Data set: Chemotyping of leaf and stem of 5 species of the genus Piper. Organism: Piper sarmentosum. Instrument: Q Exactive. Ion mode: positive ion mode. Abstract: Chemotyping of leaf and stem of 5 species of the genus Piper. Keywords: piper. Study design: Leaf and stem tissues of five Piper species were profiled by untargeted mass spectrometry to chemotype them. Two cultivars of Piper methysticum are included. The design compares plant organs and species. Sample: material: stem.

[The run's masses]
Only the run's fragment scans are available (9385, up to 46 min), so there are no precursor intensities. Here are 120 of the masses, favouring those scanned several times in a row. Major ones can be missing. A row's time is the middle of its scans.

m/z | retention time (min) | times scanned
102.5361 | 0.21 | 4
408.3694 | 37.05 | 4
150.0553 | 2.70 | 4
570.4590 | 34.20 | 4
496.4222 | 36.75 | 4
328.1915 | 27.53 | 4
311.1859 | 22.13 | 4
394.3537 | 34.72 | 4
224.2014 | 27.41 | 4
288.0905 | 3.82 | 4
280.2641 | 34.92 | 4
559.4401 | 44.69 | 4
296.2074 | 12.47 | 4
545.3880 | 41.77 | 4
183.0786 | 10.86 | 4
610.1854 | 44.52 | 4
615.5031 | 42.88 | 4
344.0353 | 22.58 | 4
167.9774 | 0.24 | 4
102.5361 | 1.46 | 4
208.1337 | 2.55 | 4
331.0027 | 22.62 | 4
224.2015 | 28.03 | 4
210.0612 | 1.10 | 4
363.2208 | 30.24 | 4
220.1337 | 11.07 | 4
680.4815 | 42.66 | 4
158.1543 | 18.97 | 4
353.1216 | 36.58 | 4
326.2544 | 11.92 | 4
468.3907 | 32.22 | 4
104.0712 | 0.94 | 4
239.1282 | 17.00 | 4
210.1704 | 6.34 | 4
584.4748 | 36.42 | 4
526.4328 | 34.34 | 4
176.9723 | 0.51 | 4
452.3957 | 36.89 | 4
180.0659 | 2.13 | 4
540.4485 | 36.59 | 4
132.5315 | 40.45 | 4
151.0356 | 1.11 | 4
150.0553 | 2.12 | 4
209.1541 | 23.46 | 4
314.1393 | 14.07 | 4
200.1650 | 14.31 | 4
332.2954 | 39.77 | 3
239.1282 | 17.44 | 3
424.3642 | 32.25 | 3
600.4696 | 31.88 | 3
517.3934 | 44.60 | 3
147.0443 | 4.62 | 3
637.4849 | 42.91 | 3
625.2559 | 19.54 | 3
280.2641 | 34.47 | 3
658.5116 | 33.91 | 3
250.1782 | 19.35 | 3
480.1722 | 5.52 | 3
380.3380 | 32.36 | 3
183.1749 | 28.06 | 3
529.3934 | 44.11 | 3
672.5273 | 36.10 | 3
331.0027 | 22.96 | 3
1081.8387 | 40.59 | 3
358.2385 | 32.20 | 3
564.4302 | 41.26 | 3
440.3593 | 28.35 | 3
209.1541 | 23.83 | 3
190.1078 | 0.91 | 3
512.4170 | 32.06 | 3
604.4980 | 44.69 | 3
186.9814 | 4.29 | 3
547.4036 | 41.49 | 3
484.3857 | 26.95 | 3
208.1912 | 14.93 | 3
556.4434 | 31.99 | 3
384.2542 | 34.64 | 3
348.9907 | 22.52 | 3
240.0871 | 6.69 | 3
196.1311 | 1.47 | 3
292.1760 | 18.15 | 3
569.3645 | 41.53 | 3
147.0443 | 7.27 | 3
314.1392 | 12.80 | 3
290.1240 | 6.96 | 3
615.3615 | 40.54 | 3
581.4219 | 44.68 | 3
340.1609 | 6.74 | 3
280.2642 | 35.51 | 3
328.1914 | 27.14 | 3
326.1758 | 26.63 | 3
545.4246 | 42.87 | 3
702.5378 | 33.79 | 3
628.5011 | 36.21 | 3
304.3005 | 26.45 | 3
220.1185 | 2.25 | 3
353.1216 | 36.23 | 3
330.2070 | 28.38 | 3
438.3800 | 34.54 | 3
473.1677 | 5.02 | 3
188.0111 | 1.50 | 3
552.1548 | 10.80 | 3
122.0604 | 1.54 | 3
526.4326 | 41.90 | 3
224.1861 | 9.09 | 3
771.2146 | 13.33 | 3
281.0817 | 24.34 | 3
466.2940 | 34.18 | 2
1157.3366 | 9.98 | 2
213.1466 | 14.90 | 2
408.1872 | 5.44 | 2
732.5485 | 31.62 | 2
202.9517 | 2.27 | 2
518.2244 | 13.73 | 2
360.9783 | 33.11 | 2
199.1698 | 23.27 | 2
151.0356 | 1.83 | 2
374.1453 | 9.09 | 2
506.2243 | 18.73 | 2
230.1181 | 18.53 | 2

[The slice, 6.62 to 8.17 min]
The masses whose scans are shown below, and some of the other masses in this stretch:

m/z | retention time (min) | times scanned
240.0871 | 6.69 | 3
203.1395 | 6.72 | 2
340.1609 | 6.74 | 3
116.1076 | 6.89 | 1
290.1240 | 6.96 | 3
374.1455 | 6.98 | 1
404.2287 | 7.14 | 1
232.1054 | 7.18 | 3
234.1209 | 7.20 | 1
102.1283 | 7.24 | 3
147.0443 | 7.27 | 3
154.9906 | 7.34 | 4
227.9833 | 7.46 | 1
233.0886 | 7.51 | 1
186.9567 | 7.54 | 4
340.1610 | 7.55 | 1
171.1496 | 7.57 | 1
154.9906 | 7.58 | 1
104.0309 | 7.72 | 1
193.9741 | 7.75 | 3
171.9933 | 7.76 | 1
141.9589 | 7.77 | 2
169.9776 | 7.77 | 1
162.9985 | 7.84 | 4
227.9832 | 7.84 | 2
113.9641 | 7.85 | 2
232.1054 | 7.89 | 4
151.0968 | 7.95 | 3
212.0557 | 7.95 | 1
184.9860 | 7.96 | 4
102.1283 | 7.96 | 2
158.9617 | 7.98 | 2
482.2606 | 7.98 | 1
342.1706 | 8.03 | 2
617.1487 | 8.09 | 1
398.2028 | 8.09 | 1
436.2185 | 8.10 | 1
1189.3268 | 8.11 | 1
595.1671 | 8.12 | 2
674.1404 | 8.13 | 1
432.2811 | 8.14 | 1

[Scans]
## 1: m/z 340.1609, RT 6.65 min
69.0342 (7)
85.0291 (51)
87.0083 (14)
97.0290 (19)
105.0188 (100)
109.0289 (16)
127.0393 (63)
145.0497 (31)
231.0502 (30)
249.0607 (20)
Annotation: Ion C13H26NO9+, likely [M+NH4]+ of C13H22O9; structure open. Estimated probability 0.99.
Ranked candidates for C13H22O9 [M+NH4]+: CCCCOC1OC(COC(=O)CC(=O)O)C(O)C(O)C1O (in silico) 11%; CC(C)COC1OC(COC(=O)CC(=O)O)C(O)C(O)C1O (in silico) 3%; something else 86%
Peak assignments: m/z 145.0497 C6H9O4+ loss of C7H17NO5; m/z 127.0393 C6H7O3+; m/z 109.0289 C6H5O2+; m/z 105.0188 C3H5O4+; m/z 97.0290 C5H5O2+; m/z 87.0083 C3H3O3+; m/z 85.0291 C4H5O2+; m/z 69.0342 C4H5O+

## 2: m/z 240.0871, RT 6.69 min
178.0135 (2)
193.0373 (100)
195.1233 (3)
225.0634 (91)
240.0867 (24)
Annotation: Level 4: C11H13NO5 | [M+H]+.
Peak assignments: m/z 240.0867 C11H14NO5+ (precursor); m/z 225.0634 C10H11NO5+•; m/z 193.0373 C9H7NO4+•

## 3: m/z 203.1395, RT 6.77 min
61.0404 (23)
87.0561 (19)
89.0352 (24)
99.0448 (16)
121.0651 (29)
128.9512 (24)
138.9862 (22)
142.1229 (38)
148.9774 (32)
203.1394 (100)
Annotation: Ion formula C9H19N2O3+; adduct and structure open. Estimated probability 0.95.
Peak assignments: m/z 203.1394 C9H19N2O3+ (precursor); m/z 142.1229 C8H16NO+ loss of CH3NO2; m/z 121.0651 C8H9O+; m/z 99.0448 C5H7O2+ loss of C4H12N2O; m/z 89.0352 C2H5N2O2+ loss of C7H14O; m/z 87.0561 C3H7N2O+ loss of C6H12O2

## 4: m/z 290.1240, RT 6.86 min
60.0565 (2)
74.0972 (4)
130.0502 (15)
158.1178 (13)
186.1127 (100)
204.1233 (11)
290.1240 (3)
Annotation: Best ion formula, uncertain: C12H20NO7+. Estimated probability 0.73. Class: Carboxylic acids and derivatives.
Peak assignments: m/z 290.1240 C12H20NO7+ (precursor); m/z 204.1233 C9H18NO4+ loss of C3H2O3; m/z 186.1127 C9H16NO3+ loss of C3H4O4; m/z 158.1178 C8H16NO2+ loss of C4H4O5; m/z 130.0502 C5H8NO3+ loss of C7H12O4; m/z 74.0972 C4H12N+

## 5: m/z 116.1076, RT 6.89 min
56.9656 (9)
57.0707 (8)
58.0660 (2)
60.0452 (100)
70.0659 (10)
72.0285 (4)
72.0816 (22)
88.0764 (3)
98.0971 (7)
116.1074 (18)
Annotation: Ion formula C6H14NO+; adduct and structure open. Estimated probability 1.00.
Peak assignments: m/z 116.1074 C6H14NO+ (precursor); m/z 98.0971 C6H12N+ loss of H2O; m/z 72.0816 C4H10N+ loss of C2H4O; m/z 70.0659 C4H8N+ loss of C2H6O; m/z 60.0452 C2H6NO+ loss of C4H8; m/z 57.0707 C4H9+ loss of C2H5NO

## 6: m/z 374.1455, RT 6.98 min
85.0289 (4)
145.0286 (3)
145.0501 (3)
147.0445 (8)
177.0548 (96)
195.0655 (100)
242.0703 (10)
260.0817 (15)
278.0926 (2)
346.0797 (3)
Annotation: Ion C16H24NO9+, likely [M+NH4]+ of C16H20O9; structure open. Estimated probability 0.98. Class: Organooxygen compounds.
Ranked candidates for C16H20O9 [M+NH4]+: COc1cc(C=CC(=O)O)ccc1OC1OC(CO)C(O)C(O)C1O 45%; Feruloyl Hexoside, COc1cc(C=CC(=O)OC2OC(CO)C(O)C(O)C2O)ccc1O 12%; COc1ccc(C=CC(=O)O)cc1OC1OC(CO)C(O)C(O)C1O 4%; something else 39%
Peak assignments: m/z 195.0655 C10H11O4+ loss of C6H13NO5; m/z 177.0548 C10H9O3+ loss of C6H15NO6; m/z 147.0445 C9H7O2+

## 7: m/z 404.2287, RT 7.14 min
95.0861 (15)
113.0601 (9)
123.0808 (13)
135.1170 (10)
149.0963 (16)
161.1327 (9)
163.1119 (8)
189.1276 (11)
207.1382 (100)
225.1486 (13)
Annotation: Ion C19H34NO8+, likely [M+NH4]+ of C19H30O8; structure open. Estimated probability 0.98.
Peak assignments: m/z 225.1486 C13H21O3+ loss of C6H13NO5; m/z 207.1382 C13H19O2+ loss of C6H15NO6; m/z 189.1276 C13H17O+; m/z 163.1119 C11H15O+; m/z 161.1327 C12H17+; m/z 149.0963 C10H13O+; m/z 135.1170 C10H15+; m/z 123.0808 C8H11O+; m/z 113.0601 C6H9O2+; m/z 95.0861 C7H11+

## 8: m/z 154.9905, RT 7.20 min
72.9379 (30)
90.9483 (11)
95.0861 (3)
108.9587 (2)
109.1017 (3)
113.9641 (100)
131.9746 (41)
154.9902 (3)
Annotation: Reads as inorganic or metal-containing ion. Estimated probability 0.80.

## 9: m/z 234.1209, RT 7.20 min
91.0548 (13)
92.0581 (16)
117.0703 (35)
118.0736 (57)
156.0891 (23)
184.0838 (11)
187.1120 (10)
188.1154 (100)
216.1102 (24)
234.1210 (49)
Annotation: Ion formula C14H17O3+; adduct and structure open. What was isolated is the M+1 isotope of that ion.

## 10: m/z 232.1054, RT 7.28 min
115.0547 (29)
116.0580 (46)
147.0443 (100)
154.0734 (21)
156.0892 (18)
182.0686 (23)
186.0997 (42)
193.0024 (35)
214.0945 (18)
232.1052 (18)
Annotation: Ion formula C14H15O3+; adduct and structure open. What was isolated is the M+1 isotope of that ion.

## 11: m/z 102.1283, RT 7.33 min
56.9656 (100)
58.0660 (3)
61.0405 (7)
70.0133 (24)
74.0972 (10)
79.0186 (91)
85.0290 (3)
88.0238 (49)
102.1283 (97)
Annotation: Best ion formula, uncertain: C6H16N+. This spectrum alone may not be enough to confirm it. Some main peaks are unassigned, so the spectrum may be mixed.

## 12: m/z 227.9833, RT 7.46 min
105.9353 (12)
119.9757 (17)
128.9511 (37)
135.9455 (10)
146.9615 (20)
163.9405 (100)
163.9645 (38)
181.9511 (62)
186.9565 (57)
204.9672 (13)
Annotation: Reads as inorganic or metal-containing ion. Estimated probability 0.80.

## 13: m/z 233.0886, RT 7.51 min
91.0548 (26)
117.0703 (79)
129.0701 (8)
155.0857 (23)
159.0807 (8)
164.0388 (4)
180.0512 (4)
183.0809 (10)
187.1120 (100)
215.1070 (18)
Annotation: Small ions: 155.0857 C12H11+, 91.0548 C7H7+. Possible markers: 91.0548 (benzyl or tropylium). Formula: undetermined. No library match.

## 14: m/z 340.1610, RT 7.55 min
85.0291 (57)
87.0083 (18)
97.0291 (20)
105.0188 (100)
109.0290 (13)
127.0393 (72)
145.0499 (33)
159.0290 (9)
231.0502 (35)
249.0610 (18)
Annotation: Ion C13H26NO9+, likely [M+NH4]+ of C13H22O9; structure open. Estimated probability 0.99.
Ranked candidates for C13H22O9 [M+NH4]+: CCCCOC1OC(COC(=O)CC(=O)O)C(O)C(O)C1O (in silico) 11%; CC(C)COC1OC(COC(=O)CC(=O)O)C(O)C(O)C1O (in silico) 3%; something else 86%
Peak assignments: m/z 159.0290 C6H7O5+; m/z 145.0499 C6H9O4+ loss of C7H17NO5; m/z 127.0393 C6H7O3+; m/z 109.0290 C6H5O2+; m/z 105.0188 C3H5O4+; m/z 97.0291 C5H5O2+; m/z 87.0083 C3H3O3+; m/z 85.0291 C4H5O2+

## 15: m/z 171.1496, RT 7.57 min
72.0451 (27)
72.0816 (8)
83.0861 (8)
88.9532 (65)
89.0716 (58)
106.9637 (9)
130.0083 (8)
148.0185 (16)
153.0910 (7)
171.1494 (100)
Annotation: Ion formula C9H19N2O+; adduct and structure open.

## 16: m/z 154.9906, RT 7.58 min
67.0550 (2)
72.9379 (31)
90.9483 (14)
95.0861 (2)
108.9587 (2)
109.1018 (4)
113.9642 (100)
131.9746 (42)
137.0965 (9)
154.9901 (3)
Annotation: Reads as inorganic or metal-containing ion. Estimated probability 0.80.

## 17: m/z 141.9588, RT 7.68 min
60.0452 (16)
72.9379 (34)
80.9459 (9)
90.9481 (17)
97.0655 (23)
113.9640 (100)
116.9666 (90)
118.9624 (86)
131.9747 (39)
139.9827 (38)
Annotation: Reads as inorganic or metal-containing ion. Estimated probability 0.80.

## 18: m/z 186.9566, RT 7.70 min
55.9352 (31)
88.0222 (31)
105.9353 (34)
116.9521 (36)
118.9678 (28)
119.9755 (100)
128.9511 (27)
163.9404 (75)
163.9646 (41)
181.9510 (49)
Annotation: Reads as inorganic or metal-containing ion. Estimated probability 0.80.

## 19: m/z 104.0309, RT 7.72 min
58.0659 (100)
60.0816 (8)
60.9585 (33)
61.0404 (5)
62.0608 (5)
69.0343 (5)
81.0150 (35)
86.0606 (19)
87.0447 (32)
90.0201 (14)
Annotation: Formula: undetermined. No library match.

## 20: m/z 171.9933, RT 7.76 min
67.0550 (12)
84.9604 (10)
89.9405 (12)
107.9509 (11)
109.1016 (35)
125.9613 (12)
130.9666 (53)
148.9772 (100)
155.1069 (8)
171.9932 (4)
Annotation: Reads as inorganic or metal-containing ion. Estimated probability 0.80.

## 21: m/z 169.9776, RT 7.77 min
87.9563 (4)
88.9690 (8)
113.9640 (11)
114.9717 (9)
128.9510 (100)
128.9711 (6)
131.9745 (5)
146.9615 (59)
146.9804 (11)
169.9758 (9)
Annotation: Reads as inorganic or metal-containing ion. Estimated probability 0.80.

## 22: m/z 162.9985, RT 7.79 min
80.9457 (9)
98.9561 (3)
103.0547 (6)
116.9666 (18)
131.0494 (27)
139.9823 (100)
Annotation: Reads as inorganic or metal-containing ion. Estimated probability 0.80.

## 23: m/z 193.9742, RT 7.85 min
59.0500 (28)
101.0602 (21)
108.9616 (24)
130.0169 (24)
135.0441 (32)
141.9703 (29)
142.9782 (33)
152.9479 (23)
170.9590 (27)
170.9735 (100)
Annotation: Formula: undetermined. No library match.

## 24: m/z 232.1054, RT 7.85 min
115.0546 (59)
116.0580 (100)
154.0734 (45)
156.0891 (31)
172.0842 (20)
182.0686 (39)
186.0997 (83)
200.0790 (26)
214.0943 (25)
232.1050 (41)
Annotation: Ion formula C14H15O3+; adduct and structure open. What was isolated is the M+1 isotope of that ion.

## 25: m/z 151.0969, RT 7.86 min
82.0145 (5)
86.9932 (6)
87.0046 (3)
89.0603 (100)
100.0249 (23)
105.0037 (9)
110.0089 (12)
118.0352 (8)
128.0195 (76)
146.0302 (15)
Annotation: [M+H]+ of C6H14O4, probably Triethylene glycol, OCCOCCOCCO. Some main peaks are unassigned, so the spectrum may be mixed.

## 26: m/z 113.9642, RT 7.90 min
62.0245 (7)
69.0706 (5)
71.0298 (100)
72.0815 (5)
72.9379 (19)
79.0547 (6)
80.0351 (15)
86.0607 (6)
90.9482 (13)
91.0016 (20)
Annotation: Formula: undetermined. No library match.

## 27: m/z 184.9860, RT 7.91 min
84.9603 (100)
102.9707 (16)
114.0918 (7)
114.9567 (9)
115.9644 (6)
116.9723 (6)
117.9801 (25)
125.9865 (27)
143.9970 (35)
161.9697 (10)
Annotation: Reads as inorganic or metal-containing ion. Estimated probability 0.80.

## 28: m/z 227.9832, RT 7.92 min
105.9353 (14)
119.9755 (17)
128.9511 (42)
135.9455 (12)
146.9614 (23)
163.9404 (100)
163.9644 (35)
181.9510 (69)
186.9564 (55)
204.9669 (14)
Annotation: Reads as inorganic or metal-containing ion. Estimated probability 0.80.

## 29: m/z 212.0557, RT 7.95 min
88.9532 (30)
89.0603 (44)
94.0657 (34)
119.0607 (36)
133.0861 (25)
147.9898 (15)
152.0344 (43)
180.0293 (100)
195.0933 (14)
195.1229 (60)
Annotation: Best ion formula, uncertain: C9H10NO5+.

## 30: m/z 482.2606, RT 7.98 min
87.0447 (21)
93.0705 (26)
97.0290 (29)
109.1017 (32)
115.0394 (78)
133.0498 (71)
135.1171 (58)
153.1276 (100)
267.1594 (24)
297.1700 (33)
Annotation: Ion C21H40NO11+, likely [M+NH4]+ of C21H36O11; structure open. Estimated probability 0.97.
Peak assignments: m/z 153.1276 C10H17O+; m/z 135.1171 C10H15+; m/z 133.0498 C5H9O4+; m/z 115.0394 C5H7O3+; m/z 109.1017 C8H13+; m/z 97.0290 C5H5O2+; m/z 93.0705 C7H9+; m/z 87.0447 C4H7O2+

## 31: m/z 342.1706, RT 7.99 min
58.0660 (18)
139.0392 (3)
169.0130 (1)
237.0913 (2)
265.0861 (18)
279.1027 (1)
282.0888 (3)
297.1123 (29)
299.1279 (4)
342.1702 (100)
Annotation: Ion formula C20H24NO4+; adduct and structure open. Estimated probability 1.00. Class: Aporphines.
Peak assignments: m/z 342.1702 C20H24NO4+ (precursor); m/z 299.1279 C18H19O4+ loss of C2H5N; m/z 297.1123 C18H17O4+ loss of C2H7N; m/z 282.0888 C17H14O4+•; m/z 265.0861 C17H13O3+; m/z 237.0913 C16H13O2+ loss of C4H11NO2; m/z 139.0392 C7H7O3+; m/z 58.0660 C3H8N+

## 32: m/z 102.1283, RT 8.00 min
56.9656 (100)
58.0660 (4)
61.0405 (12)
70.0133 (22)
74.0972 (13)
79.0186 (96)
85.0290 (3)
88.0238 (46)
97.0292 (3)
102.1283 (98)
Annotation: Best ion formula, uncertain: C6H16N+. This spectrum alone may not be enough to confirm it. Some main peaks are unassigned, so the spectrum may be mixed.

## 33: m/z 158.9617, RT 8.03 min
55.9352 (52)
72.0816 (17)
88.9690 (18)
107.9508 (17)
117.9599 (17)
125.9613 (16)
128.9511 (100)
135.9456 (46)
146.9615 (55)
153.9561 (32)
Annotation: Reads as salt cluster ion. Estimated probability 0.80.

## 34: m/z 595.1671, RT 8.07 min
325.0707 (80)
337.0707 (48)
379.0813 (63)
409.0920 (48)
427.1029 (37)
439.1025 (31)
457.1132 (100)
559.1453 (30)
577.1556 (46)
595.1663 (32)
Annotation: Vicenin 2, C27H30O15, [M+H]+, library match (level 2). SMILES O=c1cc(-c2ccc(O)cc2)oc2c(C3OC(CO)C(O)C(O)C3O)c(O)c(C3OC(CO)C(O)C(O)C3O)c(O)c12 Alternative with the same formula: 5,7-dihydroxy-3-(4-hydroxyphenyl)-6,8-bis[3,4,5-trihydroxy-6-(hydroxymethyl)oxan-2-yl]chromen-4-one (O=c1c(-c2ccc(O)cc2)coc2c(C3OC(CO)C(O)C(O)C3O)c(O)c(C3OC(CO)C(O)C(O)C3O)c(O)c12). Belongs to Flavonoids.
Peak assignments: m/z 595.1663 C27H31O15+ (precursor); m/z 559.1453 C27H27O13+ loss of 2 H2O; m/z 457.1132 C23H21O10+ loss of C4H10O5; m/z 427.1029 C22H19O9+ loss of C5H12O6; m/z 337.0707 C19H13O6+; m/z 325.0707 C18H13O6+

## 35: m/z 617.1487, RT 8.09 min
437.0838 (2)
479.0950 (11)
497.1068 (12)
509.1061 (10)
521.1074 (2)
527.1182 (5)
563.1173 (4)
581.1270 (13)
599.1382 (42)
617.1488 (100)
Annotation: [M+Na]+ of C27H30O15, probably Vicenin 2, O=c1cc(-c2ccc(O)cc2)oc2c(C3OC(CO)C(O)C(O)C3O)c(O)c(C3OC(CO)C(O)C(O)C3O)c(O)c12. Estimated probability 0.83.
Ranked candidates for C27H30O15 [M+Na]+: Vicenin 2, O=c1cc(-c2ccc(O)cc2)oc2c(C3OC(CO)C(O)C(O)C3O)c(O)c(C3OC(CO)C(O)C(O)C3O)c(O)c12 83%; O=c1c(-c2ccc(O)cc2)coc2c(C3OC(CO)C(O)C(O)C3O)c(O)c(C3OC(CO)C(O)C(O)C3O)c(O)c12 4%; something else 13%
Peak assignments: m/z 617.1488 C27H30NaO15+ (precursor); m/z 599.1382 C27H28NaO14+ loss of H2O; m/z 509.1061 C24H22NaO11+ loss of C3H8O4; m/z 497.1068 C23H22NaO11+ loss of C4H8O4; m/z 479.0950 C23H20NaO10+ loss of C4H10O5; m/z 437.0838 C21H18NaO9+ loss of C6H12O6

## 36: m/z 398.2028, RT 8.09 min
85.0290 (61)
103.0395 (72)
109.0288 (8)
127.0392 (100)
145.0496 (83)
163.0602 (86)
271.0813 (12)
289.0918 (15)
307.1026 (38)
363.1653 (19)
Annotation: Ion C16H32NO10+, likely [M+NH4]+ of C16H28O10; structure open. Estimated probability 0.99.
Ranked candidates for C16H28O10 [M+NH4]+: CCC(C)OC1OC(COC(=O)CC(C)(O)CC(=O)O)C(O)C(O)C1O (in silico) 9%; CCCCOC1OC(COC(=O)CC(C)(O)CC(=O)O)C(O)C(O)C1O (in silico) 4%; CC(C)COC1OC(COC(=O)CC(C)(O)CC(=O)O)C(O)C(O)C1O (in silico) 3%; something else 84%
Peak assignments: m/z 363.1653 C16H27O9+ loss of H2O + NH3; m/z 163.0602 C6H11O5+; m/z 145.0496 C6H9O4+; m/z 127.0392 C6H7O3+; m/z 109.0288 C6H5O2+; m/z 103.0395 C4H7O3+; m/z 85.0290 C4H5O2+

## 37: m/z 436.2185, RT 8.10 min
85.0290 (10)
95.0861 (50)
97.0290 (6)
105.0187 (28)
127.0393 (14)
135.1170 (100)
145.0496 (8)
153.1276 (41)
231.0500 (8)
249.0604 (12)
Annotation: Ion C19H34NO10+, likely [M+NH4]+ of C19H30O10; structure open. Estimated probability 0.99. Class: Prenol lipids.
Ranked candidates for C19H30O10 [M+NH4]+: CC(C)C1=CC(OC2OC(COC(=O)CC(=O)O)C(O)C(O)C2O)C(C)(O)CC1 9%; CC(C)C1=C(OC2OC(COC(=O)CC(=O)O)C(O)C(O)C2O)CC(C)(O)CC1 6%; something else 85%
Peak assignments: m/z 249.0604 C9H13O8+ loss of C10H21NO2; m/z 231.0500 C9H11O7+; m/z 153.1276 C10H17O+; m/z 145.0496 C6H9O4+; m/z 135.1170 C10H15+; m/z 127.0393 C6H7O3+; m/z 105.0187 C3H5O4+; m/z 97.0290 C5H5O2+; m/z 95.0861 C7H11+; m/z 85.0290 C4H5O2+

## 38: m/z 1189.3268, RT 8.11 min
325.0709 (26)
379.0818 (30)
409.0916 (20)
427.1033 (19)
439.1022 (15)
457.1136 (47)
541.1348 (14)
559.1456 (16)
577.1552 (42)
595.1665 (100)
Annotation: Appears at about the same time as scan 35, and the two masses fit one molecule, C27H30O15, as [M+Na]+ there and [2M+H]+ here. So this ion is probably C54H61O30+.
Peak assignments: m/z 457.1136 C23H21O10+; m/z 439.1022 C23H19O9+; m/z 427.1033 C22H19O9+; m/z 409.0916 C22H17O8+; m/z 379.0818 C21H15O7+; m/z 325.0709 C18H13O6+

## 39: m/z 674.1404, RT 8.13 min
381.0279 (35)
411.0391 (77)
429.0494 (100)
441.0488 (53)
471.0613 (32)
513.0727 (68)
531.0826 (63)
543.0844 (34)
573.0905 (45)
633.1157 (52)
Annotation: Losses from the precursor: C8H13NO5 to 471.0613. Tentative formulas, best first: C21H33NNaO22+ 0.15. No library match.

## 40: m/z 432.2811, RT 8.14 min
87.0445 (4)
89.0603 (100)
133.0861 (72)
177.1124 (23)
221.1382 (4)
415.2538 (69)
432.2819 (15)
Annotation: [M+NH4]+ of C18H38O10, probably Nonaethylene glycol, OCCOCCOCCOCCOCCOCCOCCOCCOCCO. Estimated probability 0.88. Class: Organooxygen compounds.
Ranked candidates for C18H38O10 [M+NH4]+: Nonaethylene glycol, OCCOCCOCCOCCOCCOCCOCCOCCOCCO 88%; something else 12%
Peak assignments: m/z 432.2819 C18H42NO10+ (precursor); m/z 415.2538 C18H39O10+ loss of NH3; m/z 221.1382 C10H21O5+ (*CCOCCOCCOCCOCCO); m/z 177.1124 C8H17O4+ (*CCOCCOCCOCCO); m/z 133.0861 C6H13O3+ (*CCOCCOCCO); m/z 89.0603 C4H9O2+ (*CCOCCO); m/z 87.0445 C4H7O2+

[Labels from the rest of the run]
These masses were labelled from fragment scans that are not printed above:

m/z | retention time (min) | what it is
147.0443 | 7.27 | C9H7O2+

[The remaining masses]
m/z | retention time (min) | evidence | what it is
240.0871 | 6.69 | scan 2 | probably C11H13NO5 [M+H]+
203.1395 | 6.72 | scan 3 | C9H19N2O3+
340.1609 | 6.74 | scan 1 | probably C13H22O9 [M+NH4]+
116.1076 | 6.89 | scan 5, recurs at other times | C6H14NO+ (perhaps background, or a peak's tail)
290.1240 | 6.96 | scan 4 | tentatively C12H20NO7+
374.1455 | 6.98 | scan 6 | probably C16H20O9 [M+NH4]+
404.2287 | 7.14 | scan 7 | probably C19H30O8 [M+NH4]+
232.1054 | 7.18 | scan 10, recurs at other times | perhaps an isotope peak of C14H15O3+ (perhaps background, or a peak's tail)
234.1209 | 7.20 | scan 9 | perhaps an isotope peak of C14H17O3+
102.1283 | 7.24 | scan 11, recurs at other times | tentatively C6H16N+ (the spectrum may be mixed) (perhaps background, or a peak's tail)
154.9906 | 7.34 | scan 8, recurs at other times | probably an inorganic or metal-containing ion (perhaps background, or a peak's tail)
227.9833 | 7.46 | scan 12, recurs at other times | probably an inorganic or metal-containing ion (perhaps background, or a peak's tail)
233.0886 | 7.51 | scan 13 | unknown
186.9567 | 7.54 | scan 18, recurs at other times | probably an inorganic or metal-containing ion (perhaps background, or a peak's tail)
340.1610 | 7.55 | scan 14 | probably C13H22O9 [M+NH4]+
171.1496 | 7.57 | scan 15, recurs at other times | probably C9H19N2O+ (perhaps background, or a peak's tail)
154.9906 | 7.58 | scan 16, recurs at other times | probably an inorganic or metal-containing ion (perhaps background, or a peak's tail)
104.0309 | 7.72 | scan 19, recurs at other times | unknown (perhaps background, or a peak's tail)
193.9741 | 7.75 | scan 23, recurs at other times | unknown (perhaps background, or a peak's tail)
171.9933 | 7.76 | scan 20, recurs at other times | probably an inorganic or metal-containing ion (perhaps background, or a peak's tail)
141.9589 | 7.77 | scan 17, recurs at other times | probably an inorganic or metal-containing ion (perhaps background, or a peak's tail)
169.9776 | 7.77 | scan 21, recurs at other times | probably an inorganic or metal-containing ion (perhaps background, or a peak's tail)
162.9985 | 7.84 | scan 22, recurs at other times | probably an inorganic or metal-containing ion (perhaps background, or a peak's tail)
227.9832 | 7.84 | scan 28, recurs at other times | probably an inorganic or metal-containing ion (perhaps background, or a peak's tail)
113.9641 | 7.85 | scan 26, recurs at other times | unknown (perhaps background, or a peak's tail)
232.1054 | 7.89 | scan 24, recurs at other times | perhaps an isotope peak of C14H15O3+ (perhaps background, or a peak's tail)
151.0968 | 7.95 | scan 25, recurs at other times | likely Triethylene glycol, C6H14O4 [M+H]+ (the spectrum may be mixed), usually a lab contaminant (perhaps background, or a peak's tail)
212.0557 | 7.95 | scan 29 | tentatively C9H10NO5+
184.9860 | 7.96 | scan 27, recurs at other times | probably an inorganic or metal-containing ion (perhaps background, or a peak's tail)
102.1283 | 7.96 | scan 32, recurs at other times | tentatively C6H16N+ (the spectrum may be mixed) (perhaps background, or a peak's tail)
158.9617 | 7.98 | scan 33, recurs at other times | probably a salt cluster ion (perhaps background, or a peak's tail)
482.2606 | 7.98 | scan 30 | probably C21H36O11 [M+NH4]+
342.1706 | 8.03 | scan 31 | C20H24NO4+
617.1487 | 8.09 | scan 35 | likely Vicenin 2, C27H30O15 [M+Na]+
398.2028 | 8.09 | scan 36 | probably C16H28O10 [M+NH4]+
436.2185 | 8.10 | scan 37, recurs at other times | probably C19H30O10 [M+NH4]+ (perhaps background, or a peak's tail)
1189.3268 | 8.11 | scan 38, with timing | probably [2M+H]+ of the molecule that gives 617.1487 (likely Vicenin 2)
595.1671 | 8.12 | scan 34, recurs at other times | putatively Vicenin 2 or an isomer, C27H30O15 [M+H]+ (perhaps background, or a peak's tail)
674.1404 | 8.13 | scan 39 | unknown
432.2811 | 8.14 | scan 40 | likely Nonaethylene glycol, C18H38O10 [M+NH4]+, usually a lab contaminant

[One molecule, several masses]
- At 8.09 min, 2 masses probably come from one molecule, likely Vicenin 2 (C27H30O15): 617.1487 [M+Na]+ and 1189.3268 [2M+H]+.